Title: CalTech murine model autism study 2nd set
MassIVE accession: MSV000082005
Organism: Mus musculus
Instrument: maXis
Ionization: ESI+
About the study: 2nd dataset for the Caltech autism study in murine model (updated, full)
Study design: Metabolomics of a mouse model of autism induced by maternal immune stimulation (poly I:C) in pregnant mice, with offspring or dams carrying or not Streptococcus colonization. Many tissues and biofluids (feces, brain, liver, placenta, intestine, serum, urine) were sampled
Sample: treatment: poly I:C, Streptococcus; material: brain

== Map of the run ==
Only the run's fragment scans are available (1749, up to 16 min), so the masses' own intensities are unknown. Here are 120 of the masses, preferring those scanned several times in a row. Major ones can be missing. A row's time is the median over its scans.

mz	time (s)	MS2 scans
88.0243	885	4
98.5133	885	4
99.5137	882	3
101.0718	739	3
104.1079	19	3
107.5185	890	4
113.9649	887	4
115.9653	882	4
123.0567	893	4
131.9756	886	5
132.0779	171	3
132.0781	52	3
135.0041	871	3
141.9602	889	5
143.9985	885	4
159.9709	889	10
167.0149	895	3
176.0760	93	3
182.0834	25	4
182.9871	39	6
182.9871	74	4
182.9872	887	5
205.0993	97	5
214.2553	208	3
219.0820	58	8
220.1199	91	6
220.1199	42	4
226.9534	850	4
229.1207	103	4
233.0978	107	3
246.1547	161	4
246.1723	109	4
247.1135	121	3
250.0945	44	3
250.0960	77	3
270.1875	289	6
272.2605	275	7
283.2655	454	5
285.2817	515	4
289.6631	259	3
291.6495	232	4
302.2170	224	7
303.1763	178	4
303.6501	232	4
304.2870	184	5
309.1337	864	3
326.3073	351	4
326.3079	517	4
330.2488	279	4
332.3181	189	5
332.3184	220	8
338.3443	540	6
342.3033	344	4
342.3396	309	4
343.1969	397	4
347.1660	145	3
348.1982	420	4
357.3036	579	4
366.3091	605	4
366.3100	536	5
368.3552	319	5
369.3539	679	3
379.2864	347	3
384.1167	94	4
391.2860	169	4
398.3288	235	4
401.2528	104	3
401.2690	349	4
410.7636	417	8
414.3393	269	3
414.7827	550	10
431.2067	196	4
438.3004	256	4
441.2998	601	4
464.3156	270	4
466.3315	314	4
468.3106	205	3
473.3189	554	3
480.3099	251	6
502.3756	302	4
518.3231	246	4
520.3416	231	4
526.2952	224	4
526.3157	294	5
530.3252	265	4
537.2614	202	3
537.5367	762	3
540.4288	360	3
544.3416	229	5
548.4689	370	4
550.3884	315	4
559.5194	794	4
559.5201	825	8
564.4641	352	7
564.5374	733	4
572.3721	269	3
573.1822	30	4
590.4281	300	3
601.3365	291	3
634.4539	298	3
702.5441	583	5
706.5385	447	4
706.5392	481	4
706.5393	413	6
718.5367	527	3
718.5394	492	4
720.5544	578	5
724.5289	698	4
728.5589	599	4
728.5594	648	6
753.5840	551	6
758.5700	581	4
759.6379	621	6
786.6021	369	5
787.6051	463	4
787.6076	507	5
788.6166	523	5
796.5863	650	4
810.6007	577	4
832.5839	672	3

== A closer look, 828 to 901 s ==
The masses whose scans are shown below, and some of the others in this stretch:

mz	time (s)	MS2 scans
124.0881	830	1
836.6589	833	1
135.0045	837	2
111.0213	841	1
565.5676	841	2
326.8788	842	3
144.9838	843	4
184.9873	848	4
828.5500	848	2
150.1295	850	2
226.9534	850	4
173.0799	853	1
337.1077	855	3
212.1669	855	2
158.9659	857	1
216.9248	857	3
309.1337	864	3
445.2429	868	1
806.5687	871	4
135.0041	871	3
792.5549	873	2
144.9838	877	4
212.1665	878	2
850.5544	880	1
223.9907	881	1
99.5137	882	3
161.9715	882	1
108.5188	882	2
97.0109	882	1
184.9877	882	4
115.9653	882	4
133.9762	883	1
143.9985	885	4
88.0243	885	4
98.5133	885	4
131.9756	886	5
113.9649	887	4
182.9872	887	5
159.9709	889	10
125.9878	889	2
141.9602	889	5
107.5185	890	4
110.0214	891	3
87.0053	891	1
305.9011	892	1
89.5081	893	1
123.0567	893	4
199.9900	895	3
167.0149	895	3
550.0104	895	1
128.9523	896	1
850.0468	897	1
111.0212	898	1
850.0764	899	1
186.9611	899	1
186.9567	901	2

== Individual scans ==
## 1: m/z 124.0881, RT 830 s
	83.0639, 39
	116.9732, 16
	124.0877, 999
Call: Tentative composition C6H10N3+. This scan alone may not settle the call.

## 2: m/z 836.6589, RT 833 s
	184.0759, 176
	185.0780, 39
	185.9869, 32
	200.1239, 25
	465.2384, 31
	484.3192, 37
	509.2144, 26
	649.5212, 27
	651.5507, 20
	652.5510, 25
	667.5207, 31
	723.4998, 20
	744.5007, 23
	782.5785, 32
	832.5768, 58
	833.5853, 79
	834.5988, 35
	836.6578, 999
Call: Tentative composition C49H91NO7P+.

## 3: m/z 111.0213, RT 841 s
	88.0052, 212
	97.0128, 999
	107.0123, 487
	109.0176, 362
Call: Tentative composition C2H8O3P+.

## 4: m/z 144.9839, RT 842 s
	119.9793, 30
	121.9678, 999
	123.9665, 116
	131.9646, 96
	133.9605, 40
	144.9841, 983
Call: Reads as inorganic or metal-containing ion. Estimated probability 0.80.

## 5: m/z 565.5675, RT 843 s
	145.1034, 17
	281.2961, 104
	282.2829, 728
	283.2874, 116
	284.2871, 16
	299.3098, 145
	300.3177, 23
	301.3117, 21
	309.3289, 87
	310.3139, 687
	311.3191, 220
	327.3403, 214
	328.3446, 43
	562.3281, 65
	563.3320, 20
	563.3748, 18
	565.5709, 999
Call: Tentatively N-[2-(hexadecanoylamino)ethyl]octadecanamide, CCCCCCCCCCCCCCCCCC(=O)NCCNC(=O)CCCCCCCCCCCCCCC or a related isomer (C36H72N2O2, [M+H]+). Estimated probability 0.52.
Possible structures for C36H72N2O2 [M+H]+ (probability): N-[2-(hexadecanoylamino)ethyl]octadecanamide, CCCCCCCCCCCCCCCCCC(=O)NCCNC(=O)CCCCCCCCCCCCCCC: 0.42; other: 0.58

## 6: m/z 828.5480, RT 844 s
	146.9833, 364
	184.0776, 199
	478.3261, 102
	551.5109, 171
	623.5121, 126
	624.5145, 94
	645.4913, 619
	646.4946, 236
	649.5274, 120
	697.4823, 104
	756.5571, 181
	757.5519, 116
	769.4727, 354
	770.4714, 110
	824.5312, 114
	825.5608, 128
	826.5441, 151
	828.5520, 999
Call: Tentative composition C46H80NNaO8P+. This scan alone may not settle the call. Estimated probability 0.69.

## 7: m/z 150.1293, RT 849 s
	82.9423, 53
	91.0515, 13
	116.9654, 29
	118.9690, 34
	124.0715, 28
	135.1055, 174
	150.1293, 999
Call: Tentative composition C10H16N+. This scan alone may not settle the call. Estimated probability 0.86.

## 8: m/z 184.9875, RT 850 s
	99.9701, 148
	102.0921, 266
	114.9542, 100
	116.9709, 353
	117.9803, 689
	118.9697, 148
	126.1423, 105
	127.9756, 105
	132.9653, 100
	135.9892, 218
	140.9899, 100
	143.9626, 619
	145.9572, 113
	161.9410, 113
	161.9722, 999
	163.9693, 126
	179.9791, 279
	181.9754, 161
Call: Reads as inorganic or metal-containing ion. Estimated probability 0.80.

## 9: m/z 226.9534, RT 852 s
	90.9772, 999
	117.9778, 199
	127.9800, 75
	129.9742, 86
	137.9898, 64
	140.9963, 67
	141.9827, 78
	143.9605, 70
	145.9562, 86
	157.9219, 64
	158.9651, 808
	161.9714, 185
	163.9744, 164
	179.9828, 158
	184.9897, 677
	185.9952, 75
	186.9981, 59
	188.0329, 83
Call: Reads as salt cluster ion. This scan alone may not settle the call. Estimated probability 0.78.

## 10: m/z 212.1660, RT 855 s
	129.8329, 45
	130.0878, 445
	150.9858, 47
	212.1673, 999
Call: Ion C12H22NO2+, likely [M+H]+ of C12H21NO2; structure open. Estimated probability 0.89.

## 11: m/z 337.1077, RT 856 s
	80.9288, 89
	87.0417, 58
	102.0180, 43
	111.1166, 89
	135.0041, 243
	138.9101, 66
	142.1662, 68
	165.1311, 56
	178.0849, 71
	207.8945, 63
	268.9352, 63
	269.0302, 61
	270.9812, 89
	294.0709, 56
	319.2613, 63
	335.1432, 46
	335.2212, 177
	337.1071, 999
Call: Tentative composition C18H18NaO5+. This scan alone may not settle the call.

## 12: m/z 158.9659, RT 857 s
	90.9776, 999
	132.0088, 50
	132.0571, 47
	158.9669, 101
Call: Reads as salt cluster ion. This scan alone may not settle the call. Estimated probability 0.87.

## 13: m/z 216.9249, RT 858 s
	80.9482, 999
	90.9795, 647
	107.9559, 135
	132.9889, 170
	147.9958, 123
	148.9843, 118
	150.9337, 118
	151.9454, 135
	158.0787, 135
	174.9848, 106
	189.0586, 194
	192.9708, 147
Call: Probably not a sample metabolite as such: salt cluster ion, C2O2ClF3Na3+. Estimated probability 0.97.

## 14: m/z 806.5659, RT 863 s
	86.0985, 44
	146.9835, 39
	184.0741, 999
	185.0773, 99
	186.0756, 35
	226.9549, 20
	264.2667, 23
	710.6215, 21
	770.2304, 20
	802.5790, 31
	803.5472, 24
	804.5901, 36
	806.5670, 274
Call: Likely the lipid PC 38:6 (C46H80NO8P, [M+H]+). This scan alone may not settle the call. Estimated probability 0.73.

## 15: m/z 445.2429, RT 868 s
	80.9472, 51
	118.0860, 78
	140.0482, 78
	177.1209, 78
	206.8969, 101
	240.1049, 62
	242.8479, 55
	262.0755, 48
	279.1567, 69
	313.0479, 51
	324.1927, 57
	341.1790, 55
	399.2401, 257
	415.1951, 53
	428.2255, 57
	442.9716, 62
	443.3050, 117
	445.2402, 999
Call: Mass differences fit CH2O2 to 399.2401. By mass alone: 118.0860 C5H12NO2+.

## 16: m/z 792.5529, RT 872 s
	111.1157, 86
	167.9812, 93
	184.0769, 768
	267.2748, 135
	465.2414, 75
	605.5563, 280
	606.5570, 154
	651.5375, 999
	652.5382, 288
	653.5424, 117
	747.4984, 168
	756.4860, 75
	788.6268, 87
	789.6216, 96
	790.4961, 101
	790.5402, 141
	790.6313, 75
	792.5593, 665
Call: Tentative composition C45H79NO8P+.

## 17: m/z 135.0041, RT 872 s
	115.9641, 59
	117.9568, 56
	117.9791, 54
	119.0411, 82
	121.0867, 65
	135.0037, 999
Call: Reads as inorganic or metal-containing ion. This scan alone may not settle the call. Estimated probability 0.65.

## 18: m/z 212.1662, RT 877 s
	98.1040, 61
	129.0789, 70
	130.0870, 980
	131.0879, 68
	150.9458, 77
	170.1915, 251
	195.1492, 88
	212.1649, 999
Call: Ion C12H22NO2+, likely [M+H]+ of C12H21NO2; structure open. This scan alone may not settle the call. Estimated probability 0.80.
Possible structures for C12H21NO2 [M+H]+ (probability): 1-(cyclohexylamino)cyclopentane-1-carboxylic acid, O=C(O)C1(NC2CCCCC2)CCCC1: 0.13; cyclohexyl piperidine-2-carboxylate, O=C(OC1CCCCC1)C1CCCCN1: 0.04; cyclohexyl piperidine-1-carboxylate, O=C(OC1CCCCC1)N1CCCCC1: 0.03; other: 0.80

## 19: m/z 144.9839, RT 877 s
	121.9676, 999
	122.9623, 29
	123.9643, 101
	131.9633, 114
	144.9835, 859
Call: Tentative composition C5H2N2NaS+. This spectrum alone may not be enough to confirm it. Some main peaks are unassigned, so the spectrum may be mixed.

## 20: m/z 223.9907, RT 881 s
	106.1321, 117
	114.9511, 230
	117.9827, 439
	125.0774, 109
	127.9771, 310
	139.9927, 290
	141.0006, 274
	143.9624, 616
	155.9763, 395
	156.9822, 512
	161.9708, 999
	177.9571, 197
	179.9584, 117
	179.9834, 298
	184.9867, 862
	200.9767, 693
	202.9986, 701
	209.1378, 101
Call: Reads as inorganic or metal-containing ion. Estimated probability 0.80.

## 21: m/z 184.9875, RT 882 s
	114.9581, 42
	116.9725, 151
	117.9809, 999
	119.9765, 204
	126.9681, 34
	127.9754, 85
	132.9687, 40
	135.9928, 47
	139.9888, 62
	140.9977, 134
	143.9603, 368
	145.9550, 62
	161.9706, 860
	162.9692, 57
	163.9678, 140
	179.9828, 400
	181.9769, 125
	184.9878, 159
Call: Reads as inorganic or metal-containing ion. Estimated probability 0.80.

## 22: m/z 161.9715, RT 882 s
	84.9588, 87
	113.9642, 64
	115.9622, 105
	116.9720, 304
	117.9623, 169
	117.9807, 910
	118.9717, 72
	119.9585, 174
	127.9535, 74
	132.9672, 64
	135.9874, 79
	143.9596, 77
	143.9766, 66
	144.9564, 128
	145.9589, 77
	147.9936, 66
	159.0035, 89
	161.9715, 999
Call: Reads as inorganic or metal-containing ion. This scan alone may not settle the call. Estimated probability 0.72.

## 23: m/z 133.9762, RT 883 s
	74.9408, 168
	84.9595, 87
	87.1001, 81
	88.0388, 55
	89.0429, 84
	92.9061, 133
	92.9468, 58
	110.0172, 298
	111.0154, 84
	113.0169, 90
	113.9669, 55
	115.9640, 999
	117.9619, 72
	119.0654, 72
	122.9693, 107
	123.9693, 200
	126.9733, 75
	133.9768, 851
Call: Reads as inorganic or metal-containing ion. Estimated probability 0.80.

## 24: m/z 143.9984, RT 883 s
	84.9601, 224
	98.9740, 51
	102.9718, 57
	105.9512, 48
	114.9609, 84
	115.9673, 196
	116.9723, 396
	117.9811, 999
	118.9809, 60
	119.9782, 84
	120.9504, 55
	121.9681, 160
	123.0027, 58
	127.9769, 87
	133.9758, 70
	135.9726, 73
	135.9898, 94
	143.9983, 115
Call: Reads as inorganic or metal-containing ion. Estimated probability 0.80.

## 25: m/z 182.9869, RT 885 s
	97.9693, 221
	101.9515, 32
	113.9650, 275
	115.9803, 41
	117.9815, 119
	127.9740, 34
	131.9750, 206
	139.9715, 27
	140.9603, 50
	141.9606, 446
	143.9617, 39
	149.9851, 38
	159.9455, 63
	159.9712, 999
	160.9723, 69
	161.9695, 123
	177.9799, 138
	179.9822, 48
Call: Reads as inorganic or metal-containing ion. Estimated probability 0.80.

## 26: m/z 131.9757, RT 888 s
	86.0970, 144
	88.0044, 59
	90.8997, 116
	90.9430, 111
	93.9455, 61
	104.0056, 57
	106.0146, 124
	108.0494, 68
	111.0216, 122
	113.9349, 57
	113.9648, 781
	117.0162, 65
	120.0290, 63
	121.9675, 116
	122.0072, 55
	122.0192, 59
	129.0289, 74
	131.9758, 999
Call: Probably not a sample metabolite as such: iron adduct ion, FeC2H6NO2+. This scan alone may not settle the call. Estimated probability 0.87.

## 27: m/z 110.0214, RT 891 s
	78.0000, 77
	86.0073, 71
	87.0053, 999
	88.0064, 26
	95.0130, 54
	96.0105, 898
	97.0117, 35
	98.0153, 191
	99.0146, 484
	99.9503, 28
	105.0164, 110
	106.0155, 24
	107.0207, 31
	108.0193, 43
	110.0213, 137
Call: Reads as inorganic or metal-containing ion. This scan alone may not settle the call. Estimated probability 0.90.

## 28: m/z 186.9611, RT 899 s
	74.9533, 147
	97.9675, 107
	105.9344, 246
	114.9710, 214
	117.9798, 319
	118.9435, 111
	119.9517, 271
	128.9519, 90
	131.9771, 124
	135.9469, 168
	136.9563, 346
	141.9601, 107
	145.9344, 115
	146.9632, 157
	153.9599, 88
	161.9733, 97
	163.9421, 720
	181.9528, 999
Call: Reads as inorganic or metal-containing ion. Estimated probability 0.80.

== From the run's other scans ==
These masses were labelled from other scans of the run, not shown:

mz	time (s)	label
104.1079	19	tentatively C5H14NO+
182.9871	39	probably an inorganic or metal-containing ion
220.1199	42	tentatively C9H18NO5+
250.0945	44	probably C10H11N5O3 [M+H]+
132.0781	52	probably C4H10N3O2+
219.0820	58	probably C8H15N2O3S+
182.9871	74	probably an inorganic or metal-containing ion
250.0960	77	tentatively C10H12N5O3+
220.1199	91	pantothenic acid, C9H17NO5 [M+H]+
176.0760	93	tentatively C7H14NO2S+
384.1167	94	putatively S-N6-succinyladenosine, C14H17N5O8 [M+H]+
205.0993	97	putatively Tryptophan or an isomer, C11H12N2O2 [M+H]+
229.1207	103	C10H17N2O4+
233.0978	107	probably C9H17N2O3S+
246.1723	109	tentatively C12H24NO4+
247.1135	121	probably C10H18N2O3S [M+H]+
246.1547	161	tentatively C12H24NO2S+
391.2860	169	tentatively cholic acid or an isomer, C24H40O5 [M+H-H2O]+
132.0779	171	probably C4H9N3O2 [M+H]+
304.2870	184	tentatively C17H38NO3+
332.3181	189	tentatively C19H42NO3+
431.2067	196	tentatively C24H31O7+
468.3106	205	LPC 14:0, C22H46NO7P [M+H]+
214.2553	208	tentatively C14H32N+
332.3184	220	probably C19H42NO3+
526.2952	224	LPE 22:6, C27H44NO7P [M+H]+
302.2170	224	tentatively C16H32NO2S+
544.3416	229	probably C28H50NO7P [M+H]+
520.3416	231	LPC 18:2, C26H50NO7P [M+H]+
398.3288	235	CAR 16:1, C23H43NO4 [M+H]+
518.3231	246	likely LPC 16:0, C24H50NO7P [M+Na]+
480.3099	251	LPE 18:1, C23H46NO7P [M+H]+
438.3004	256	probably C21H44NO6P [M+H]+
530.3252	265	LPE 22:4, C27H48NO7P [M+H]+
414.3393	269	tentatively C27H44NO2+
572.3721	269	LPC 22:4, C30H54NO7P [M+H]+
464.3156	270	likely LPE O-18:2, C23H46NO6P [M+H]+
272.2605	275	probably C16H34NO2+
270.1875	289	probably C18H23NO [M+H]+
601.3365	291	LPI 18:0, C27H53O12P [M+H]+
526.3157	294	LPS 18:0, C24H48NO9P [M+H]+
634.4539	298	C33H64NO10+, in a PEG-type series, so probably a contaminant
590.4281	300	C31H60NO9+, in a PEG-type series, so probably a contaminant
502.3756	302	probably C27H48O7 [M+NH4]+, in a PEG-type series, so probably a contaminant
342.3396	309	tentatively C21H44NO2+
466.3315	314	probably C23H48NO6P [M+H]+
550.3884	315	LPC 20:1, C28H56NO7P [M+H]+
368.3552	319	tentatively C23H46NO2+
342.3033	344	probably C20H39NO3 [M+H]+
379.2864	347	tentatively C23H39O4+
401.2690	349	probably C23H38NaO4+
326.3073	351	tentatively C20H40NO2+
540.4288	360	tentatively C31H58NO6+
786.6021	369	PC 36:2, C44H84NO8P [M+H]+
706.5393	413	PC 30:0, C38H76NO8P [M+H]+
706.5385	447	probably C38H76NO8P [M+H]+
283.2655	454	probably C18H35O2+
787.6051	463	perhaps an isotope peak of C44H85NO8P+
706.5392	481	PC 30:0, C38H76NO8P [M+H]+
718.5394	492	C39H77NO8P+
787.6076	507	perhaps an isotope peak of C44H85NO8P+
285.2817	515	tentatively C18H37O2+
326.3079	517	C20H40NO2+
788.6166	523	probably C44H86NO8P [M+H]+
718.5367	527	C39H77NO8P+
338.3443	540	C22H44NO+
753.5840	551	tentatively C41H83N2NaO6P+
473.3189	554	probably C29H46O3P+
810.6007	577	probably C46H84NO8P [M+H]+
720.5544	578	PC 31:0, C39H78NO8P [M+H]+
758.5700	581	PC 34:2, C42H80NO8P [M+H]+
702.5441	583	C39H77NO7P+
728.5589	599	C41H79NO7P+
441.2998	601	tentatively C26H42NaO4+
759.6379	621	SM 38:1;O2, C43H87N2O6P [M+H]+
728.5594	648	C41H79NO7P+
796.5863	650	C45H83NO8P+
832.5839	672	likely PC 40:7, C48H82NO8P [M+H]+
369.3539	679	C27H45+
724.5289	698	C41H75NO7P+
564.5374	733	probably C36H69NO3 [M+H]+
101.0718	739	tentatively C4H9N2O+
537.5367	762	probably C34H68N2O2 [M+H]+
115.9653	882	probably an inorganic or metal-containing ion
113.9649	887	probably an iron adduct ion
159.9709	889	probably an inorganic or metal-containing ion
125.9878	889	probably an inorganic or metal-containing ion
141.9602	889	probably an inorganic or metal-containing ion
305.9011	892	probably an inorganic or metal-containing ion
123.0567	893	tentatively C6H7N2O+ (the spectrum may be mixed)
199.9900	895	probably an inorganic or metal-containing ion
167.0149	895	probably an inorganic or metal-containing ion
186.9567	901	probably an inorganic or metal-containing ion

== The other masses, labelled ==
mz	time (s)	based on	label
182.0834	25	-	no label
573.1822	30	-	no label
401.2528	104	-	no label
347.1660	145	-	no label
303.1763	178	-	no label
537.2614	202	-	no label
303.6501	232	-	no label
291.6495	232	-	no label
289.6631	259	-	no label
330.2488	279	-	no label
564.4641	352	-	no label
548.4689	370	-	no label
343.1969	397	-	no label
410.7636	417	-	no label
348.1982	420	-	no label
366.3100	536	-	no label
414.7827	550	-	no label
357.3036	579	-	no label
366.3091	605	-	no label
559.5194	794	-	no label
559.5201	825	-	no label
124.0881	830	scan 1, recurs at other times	tentatively C6H10N3+ (perhaps background, or a peak's tail)
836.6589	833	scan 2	tentatively C49H91NO7P+
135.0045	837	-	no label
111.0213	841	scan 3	tentatively C2H8O3P+
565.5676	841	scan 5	tentatively N-[2-(hexadecanoylamino)ethyl]octadecanamide or an isomer, C36H72N2O2 [M+H]+, usually a lab contaminant
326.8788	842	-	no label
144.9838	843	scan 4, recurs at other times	probably an inorganic or metal-containing ion (perhaps background, or a peak's tail)
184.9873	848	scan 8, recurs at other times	probably an inorganic or metal-containing ion (perhaps background, or a peak's tail)
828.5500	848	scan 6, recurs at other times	tentatively C46H80NNaO8P+ (perhaps background, or a peak's tail)
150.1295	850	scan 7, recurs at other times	tentatively C10H16N+ (perhaps background, or a peak's tail)
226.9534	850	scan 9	probably a salt cluster ion
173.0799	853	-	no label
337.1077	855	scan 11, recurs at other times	tentatively C18H18NaO5+ (perhaps background, or a peak's tail)
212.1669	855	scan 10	probably C12H21NO2 [M+H]+
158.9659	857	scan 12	probably a salt cluster ion
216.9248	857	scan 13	probably a salt cluster ion
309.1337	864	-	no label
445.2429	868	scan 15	no label
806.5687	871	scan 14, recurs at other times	likely PC 38:6, C46H80NO8P [M+H]+ (perhaps background, or a peak's tail)
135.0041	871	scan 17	probably an inorganic or metal-containing ion
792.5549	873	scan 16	tentatively C45H79NO8P+
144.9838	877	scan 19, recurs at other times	tentatively C5H2N2NaS+ (the spectrum may be mixed) (perhaps background, or a peak's tail)
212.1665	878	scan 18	probably C12H21NO2 [M+H]+
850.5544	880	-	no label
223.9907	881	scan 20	probably an inorganic or metal-containing ion
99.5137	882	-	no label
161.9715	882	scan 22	probably an inorganic or metal-containing ion
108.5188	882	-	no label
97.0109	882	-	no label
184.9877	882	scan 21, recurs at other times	probably an inorganic or metal-containing ion (perhaps background, or a peak's tail)
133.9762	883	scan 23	probably an inorganic or metal-containing ion
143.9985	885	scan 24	probably an inorganic or metal-containing ion
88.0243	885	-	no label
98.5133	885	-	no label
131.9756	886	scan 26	probably an iron adduct ion
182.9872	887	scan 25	probably an inorganic or metal-containing ion
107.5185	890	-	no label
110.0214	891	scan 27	probably an inorganic or metal-containing ion
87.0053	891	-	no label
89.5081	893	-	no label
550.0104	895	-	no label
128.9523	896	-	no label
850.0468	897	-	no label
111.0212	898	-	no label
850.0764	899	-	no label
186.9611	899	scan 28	probably an inorganic or metal-containing ion